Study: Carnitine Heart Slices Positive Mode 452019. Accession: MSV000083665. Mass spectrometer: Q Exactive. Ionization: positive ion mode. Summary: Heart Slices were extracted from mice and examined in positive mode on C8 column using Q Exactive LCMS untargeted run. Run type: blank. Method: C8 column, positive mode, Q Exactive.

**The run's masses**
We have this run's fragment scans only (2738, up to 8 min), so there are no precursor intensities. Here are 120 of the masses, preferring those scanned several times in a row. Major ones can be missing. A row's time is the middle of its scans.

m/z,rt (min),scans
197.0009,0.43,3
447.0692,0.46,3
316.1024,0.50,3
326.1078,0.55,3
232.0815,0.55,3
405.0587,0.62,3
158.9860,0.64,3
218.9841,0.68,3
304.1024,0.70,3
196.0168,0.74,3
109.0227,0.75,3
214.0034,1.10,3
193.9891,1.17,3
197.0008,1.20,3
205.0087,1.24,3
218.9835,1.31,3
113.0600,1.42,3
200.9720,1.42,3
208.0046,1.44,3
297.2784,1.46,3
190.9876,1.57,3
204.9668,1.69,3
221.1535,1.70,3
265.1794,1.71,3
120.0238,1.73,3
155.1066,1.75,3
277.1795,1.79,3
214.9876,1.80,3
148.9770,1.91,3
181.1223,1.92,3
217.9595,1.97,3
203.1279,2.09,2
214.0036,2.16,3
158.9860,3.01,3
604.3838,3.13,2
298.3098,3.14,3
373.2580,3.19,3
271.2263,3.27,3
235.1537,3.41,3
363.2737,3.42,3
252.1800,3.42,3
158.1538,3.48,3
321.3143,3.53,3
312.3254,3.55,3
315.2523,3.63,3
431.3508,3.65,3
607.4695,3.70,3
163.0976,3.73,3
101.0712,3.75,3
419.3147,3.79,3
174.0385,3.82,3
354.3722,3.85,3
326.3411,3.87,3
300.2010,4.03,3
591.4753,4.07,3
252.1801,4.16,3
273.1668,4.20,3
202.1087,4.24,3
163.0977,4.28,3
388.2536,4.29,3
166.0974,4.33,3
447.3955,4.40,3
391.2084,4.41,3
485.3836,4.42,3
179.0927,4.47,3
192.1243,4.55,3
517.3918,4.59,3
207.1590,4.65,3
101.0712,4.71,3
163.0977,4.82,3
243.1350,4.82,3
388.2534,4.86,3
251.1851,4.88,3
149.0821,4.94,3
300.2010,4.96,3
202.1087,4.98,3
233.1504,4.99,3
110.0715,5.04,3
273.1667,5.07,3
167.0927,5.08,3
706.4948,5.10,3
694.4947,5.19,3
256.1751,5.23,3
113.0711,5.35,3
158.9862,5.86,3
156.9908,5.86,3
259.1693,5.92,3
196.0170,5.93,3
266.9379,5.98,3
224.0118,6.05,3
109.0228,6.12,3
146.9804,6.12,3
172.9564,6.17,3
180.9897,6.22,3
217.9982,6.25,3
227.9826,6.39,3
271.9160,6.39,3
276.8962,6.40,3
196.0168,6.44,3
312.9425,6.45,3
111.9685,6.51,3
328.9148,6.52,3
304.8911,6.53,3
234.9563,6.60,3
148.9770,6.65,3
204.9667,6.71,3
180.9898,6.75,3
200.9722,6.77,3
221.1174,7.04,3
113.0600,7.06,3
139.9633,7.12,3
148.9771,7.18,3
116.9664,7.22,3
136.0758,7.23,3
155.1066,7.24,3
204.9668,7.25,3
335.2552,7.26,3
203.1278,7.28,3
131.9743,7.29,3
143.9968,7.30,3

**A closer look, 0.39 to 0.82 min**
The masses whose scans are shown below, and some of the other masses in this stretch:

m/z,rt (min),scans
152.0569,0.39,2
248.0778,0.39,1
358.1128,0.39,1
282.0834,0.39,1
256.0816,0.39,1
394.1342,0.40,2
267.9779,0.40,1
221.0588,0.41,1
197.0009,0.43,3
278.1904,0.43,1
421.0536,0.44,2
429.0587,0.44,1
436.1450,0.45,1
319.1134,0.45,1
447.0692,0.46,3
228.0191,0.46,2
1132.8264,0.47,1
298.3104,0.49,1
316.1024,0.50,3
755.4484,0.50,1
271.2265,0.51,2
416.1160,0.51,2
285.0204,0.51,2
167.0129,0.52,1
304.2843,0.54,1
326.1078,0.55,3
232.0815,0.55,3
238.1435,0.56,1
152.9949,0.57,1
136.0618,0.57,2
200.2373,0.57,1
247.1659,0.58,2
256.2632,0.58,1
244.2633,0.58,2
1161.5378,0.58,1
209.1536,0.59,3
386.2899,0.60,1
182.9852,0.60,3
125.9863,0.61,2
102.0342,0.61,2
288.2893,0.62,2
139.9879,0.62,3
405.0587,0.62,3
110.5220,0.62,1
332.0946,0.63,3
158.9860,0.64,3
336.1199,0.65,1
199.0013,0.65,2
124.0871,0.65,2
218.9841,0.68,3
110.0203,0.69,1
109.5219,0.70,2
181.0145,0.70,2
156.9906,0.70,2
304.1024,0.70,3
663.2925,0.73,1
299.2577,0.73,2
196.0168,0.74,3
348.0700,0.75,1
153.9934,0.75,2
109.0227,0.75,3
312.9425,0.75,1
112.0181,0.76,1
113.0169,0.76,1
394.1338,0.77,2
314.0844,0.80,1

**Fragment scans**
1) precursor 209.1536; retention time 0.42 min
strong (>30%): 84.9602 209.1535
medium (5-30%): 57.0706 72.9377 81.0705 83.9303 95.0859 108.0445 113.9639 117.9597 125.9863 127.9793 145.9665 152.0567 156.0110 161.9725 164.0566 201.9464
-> Small ions: 95.0859 C7H11+, 81.0705 C6H9+, 57.0706 C4H9+.

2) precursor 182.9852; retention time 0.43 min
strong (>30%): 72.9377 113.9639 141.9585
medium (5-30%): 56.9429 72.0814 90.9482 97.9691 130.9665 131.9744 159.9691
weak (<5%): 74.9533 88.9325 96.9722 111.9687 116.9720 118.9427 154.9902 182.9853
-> Reads as inorganic or metal-containing ion. (p = 0.80)

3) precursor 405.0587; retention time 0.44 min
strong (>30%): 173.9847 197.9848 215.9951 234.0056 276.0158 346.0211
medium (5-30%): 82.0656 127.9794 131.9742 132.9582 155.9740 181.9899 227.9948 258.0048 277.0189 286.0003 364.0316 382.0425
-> Neutral losses: C5H7NO3 to 276.0158. Small ions: 82.0656 C5H8N+.

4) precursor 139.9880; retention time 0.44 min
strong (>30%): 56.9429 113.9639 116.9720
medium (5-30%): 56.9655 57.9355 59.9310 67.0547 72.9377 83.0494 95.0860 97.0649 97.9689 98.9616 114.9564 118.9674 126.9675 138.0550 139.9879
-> Reads as inorganic or metal-containing ion. (p = 0.80)

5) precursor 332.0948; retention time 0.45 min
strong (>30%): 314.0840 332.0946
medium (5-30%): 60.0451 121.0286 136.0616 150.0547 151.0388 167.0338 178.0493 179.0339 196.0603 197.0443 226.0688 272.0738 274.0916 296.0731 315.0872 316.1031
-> [M+Na]+ of C11H19NO9; a weak lead is N-acetylneuraminate, CC(=O)NC1C(O)CC(O)(C(=O)O)OC1C(O)C(O)CO or something close to it. (p = 0.69).
Possible structures for C11H19NO9 [M+Na]+ (probability):
  0.14 N-acetylneuraminate, CC(=O)NC1C(O)CC(O)(C(=O)O)OC1C(O)C(O)CO
  0.04 Aceneuramic acid, CC(=O)NC(C(O)CC(=O)C(=O)O)C(O)C(O)C(O)CO
  0.82 none of these
Annotated peaks:
  60.0451 = C2H6NO+
  121.0286 = C7H5O2+
  136.0616 = C4H10NO4+ (loss of C7H9NaO5)
  150.0547 = C8H8NO2+
  151.0388 = C8H7O3+
  167.0338 = C8H7O4+
  178.0493 = C9H8NO3+
  179.0339 = C9H7O4+
  196.0603 = C9H10NO4+
  197.0443 = C9H9O5+
  226.0688 = C8H13NNaO5+ (loss of C3H6O4)
  272.0738 = C9H15NNaO7+ (loss of C2H4O2)
  274.0916 = C11H16NO7+
  314.0840 = C11H17NNaO8+ (loss of H2O)
  332.0946 = precursor

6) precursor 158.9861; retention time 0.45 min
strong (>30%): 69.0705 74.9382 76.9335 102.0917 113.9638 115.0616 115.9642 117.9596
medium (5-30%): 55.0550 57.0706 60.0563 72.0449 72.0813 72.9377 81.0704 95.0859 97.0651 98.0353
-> Reads as inorganic or metal-containing ion. A better scan would help confirm this. (p = 0.78)

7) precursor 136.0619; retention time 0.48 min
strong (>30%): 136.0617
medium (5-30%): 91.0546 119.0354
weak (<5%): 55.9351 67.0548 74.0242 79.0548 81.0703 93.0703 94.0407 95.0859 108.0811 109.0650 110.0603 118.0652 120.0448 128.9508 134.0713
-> Ion formula probably C5H6N5+.

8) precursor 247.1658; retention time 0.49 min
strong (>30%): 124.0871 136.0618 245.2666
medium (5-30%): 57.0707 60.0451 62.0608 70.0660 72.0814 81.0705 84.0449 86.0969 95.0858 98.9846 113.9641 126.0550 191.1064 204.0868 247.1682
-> Ion formula probably C12H19N6+. A better scan would help confirm this. (p = 0.82).
Annotated peaks:
  57.0707 = C4H9+ (loss of C8H10N6)
  70.0660 = C4H8N+ (loss of C8H11N5)
  72.0814 = C4H10N+ (loss of C8H9N5)
  81.0705 = C6H9+ (loss of C6H10N6)
  86.0969 = C5H12N+ (loss of C7H7N5)
  95.0858 = C7H11+ (loss of C5H8N6)
  124.0871 = C6H10N3+ (loss of C6H9N3)
  136.0618 = C5H6N5+ (loss of C7H13N)
  247.1682 = precursor

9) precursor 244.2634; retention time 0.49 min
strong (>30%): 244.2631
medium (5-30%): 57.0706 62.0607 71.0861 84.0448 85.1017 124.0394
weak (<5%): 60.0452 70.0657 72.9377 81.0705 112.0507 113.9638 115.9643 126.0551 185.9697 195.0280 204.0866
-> Likely formula C15H33NO ([M+H]+, ion C15H34NO+). (p = 0.70).
Annotated peaks:
  57.0706 = C4H9+ (loss of C11H25NO)
  60.0452 = C2H6NO+ (loss of C13H28)
  62.0607 = C2H8NO+ (loss of C13H26)
  70.0657 = C4H8N+
  71.0861 = C5H11+ (loss of C10H23NO)
  81.0705 = C6H9+
  85.1017 = C6H13+ (loss of C9H21NO)
  244.2631 = precursor

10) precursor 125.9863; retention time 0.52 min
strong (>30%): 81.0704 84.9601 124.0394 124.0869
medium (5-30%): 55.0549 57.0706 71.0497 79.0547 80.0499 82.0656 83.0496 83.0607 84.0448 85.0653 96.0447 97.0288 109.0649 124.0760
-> Unassigned.

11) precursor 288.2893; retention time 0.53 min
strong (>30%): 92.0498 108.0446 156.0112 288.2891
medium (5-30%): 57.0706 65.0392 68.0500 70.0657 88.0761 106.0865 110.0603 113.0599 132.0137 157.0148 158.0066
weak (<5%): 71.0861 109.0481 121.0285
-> Ion formula C17H38NO2+; adduct and structure open.

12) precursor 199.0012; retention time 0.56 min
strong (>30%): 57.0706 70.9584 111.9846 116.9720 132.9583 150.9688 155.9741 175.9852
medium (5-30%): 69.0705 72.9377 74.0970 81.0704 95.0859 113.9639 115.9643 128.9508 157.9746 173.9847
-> Reads as inorganic or metal-containing ion. (p = 0.80)

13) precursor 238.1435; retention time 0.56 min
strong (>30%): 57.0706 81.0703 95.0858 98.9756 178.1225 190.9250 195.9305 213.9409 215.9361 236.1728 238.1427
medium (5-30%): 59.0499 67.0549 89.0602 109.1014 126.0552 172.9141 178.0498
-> Ion formula probably C13H20NO3+. (p = 0.85).
Annotated peaks:
  57.0706 = C4H9+ (loss of C9H11NO3)
  59.0499 = C3H7O+ (loss of C10H13NO2)
  67.0549 = C5H7+ (loss of C8H13NO3)
  81.0703 = C6H9+ (loss of C7H11NO3)
  95.0858 = C7H11+ (loss of C6H9NO3)
  109.1014 = C8H13+ (loss of C5H7NO3)
  178.1225 = C11H16NO+ (loss of C2H4O2)
  238.1427 = precursor

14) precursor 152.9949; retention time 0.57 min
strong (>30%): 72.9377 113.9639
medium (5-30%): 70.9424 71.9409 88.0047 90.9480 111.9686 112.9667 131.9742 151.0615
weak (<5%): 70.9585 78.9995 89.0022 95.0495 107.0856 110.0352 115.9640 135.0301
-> Reads as inorganic or metal-containing ion. (p = 0.80)

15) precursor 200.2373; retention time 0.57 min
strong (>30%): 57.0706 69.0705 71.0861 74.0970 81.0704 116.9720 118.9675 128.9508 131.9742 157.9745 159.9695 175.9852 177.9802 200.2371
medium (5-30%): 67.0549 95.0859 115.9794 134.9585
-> Ion formula probably C13H30N+. The call may need more than this one scan. Much of the strong signal is not assigned to this ion.

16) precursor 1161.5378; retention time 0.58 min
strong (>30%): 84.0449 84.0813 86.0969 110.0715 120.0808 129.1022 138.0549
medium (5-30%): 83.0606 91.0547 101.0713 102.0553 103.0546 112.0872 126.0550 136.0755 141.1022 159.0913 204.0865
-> Small ions: 159.0913 C10H11N2+, 141.1022 C7H13N2O+, 138.0549 C7H8NO2+, 129.1022 C6H13N2O+, 126.0550 C6H8NO2+, 120.0808 C8H10N+, 112.0872 C5H10N3+, 110.0715 C5H8N3+, 103.0546 C8H7+, 102.0553 C4H8NO2+, 101.0713 C4H9N2O+, 91.0547 C7H7+, 86.0969 C5H12N+, 84.0813 C5H10N+, 84.0449 C4H6NO+, 83.0606 C4H7N2+.

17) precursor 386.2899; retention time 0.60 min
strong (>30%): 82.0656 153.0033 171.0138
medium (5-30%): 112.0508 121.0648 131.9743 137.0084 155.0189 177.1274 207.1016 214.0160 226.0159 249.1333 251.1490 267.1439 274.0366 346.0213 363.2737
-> Small ions: 121.0648 C8H9O+, 112.0508 C4H6N3O+, 82.0656 C5H8N+.

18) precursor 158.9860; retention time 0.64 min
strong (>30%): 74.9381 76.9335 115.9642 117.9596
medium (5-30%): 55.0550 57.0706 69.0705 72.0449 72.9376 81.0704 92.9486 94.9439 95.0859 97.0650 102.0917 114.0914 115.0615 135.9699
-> Reads as inorganic or metal-containing ion. (p = 0.80)

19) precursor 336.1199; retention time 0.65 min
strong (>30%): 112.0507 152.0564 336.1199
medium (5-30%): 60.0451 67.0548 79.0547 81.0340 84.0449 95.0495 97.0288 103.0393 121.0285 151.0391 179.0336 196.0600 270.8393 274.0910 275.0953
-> Small ions: 112.0507 C4H6N3O+, 103.0393 C4H7O3+, 97.0288 C5H5O2+, 95.0495 C6H7O+, 84.0449 C4H6NO+, 81.0340 C5H5O+, 79.0547 C6H7+, 67.0548 C5H7+, 60.0451 C2H6NO+.

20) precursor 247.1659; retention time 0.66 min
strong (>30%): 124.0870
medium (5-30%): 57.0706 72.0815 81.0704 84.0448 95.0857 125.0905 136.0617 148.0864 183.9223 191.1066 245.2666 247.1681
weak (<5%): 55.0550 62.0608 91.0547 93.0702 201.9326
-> Ion formula probably C12H19N6+. (p = 0.86).
Annotated peaks:
  57.0706 = C4H9+ (loss of C8H10N6)
  72.0815 = C4H10N+ (loss of C8H9N5)
  81.0704 = C6H9+ (loss of C6H10N6)
  91.0547 = C7H7+ (loss of C5H12N6)
  93.0702 = C7H9+ (loss of C5H10N6)
  95.0857 = C7H11+ (loss of C5H8N6)
  124.0870 = C6H10N3+ (loss of C6H9N3)
  136.0617 = C5H6N5+ (loss of C7H13N)
  148.0864 = C8H10N3+ (loss of C4H9N3)
  247.1681 = precursor

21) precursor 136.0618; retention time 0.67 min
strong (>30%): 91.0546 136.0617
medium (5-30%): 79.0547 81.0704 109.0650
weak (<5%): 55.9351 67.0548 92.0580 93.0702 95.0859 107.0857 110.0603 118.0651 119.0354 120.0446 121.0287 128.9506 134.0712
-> Ion formula probably C5H6N5+.

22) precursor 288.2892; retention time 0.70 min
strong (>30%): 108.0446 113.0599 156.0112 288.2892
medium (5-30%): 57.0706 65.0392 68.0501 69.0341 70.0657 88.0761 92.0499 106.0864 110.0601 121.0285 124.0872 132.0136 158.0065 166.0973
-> Ion formula C17H38NO2+; adduct and structure open.

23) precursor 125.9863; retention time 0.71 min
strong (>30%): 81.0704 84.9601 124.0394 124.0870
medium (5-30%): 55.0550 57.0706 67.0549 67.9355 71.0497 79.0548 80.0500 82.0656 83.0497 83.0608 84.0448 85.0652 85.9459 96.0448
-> Unknown.

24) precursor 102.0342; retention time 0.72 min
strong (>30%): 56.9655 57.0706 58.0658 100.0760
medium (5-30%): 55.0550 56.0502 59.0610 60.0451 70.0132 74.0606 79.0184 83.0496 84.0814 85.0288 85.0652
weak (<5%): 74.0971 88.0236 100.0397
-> Unassigned.

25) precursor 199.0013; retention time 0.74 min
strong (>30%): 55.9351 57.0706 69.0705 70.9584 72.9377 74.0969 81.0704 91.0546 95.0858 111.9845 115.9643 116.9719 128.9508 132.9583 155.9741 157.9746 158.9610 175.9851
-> Reads as inorganic or metal-containing ion. (p = 0.80)

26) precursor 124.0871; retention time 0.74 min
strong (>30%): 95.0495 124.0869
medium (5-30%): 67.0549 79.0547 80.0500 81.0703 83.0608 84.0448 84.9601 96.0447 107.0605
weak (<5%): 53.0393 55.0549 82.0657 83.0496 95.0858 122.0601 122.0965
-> Ion formula C6H10N3+; adduct and structure open.

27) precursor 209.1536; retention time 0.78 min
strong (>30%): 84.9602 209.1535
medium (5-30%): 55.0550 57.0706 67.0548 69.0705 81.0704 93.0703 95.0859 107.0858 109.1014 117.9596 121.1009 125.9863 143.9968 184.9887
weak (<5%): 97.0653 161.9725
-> Ion formula C13H21O2+; adduct and structure open.

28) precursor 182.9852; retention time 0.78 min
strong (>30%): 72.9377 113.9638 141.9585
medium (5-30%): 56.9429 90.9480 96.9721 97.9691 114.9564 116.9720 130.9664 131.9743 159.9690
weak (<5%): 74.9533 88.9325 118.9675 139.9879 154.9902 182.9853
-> Reads as inorganic or metal-containing ion. (p = 0.80)

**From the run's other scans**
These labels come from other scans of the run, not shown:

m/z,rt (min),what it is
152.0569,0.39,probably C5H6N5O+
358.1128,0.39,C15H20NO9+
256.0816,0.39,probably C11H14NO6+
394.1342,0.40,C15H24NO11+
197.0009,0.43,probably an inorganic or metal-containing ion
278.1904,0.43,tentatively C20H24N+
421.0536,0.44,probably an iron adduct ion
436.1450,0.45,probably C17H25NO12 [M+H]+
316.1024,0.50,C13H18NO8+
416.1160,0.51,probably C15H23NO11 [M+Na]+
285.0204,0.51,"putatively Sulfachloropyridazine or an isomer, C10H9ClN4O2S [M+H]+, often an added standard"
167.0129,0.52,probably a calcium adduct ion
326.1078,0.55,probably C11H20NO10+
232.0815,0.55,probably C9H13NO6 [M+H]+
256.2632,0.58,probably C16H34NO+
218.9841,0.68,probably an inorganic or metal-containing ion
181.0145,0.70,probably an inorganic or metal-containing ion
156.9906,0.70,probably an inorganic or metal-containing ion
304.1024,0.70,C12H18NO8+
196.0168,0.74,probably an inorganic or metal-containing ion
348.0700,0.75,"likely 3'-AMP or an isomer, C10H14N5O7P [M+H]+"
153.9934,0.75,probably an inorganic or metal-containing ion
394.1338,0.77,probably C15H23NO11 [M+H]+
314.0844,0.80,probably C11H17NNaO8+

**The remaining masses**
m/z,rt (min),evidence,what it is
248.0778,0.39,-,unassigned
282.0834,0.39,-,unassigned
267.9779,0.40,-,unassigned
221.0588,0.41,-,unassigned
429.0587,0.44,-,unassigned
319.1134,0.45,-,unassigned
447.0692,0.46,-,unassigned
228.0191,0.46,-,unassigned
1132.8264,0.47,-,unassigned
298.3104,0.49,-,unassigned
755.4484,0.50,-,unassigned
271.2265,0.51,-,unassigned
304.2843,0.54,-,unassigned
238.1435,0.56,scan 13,tentatively C13H20NO3+
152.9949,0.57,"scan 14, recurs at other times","probably an inorganic or metal-containing ion (perhaps background, or a peak's tail)"
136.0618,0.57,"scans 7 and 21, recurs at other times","tentatively C5H6N5+ (perhaps background, or a peak's tail)"
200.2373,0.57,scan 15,tentatively C13H30N+ (the spectrum may be mixed)
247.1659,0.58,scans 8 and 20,tentatively C12H19N6+
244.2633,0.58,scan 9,probably C15H33NO [M+H]+
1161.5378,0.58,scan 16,unassigned
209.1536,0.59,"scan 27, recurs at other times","probably C13H21O2+ (perhaps background, or a peak's tail)"
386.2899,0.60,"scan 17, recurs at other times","unassigned (perhaps background, or a peak's tail)"
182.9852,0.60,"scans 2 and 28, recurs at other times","probably an inorganic or metal-containing ion (perhaps background, or a peak's tail)"
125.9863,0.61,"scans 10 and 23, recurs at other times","unassigned (perhaps background, or a peak's tail)"
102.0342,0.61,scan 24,unassigned
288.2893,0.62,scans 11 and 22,probably C17H38NO2+
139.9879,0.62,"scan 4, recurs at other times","probably an inorganic or metal-containing ion (perhaps background, or a peak's tail)"
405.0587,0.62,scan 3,unassigned
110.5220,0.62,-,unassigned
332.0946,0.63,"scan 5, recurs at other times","tentatively N-acetylneuraminate or an isomer, C11H19NO9 [M+Na]+ (perhaps background, or a peak's tail)"
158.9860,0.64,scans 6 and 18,probably an inorganic or metal-containing ion
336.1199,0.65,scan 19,unassigned
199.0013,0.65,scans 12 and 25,probably an inorganic or metal-containing ion
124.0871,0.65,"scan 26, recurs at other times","probably C6H10N3+ (perhaps background, or a peak's tail)"
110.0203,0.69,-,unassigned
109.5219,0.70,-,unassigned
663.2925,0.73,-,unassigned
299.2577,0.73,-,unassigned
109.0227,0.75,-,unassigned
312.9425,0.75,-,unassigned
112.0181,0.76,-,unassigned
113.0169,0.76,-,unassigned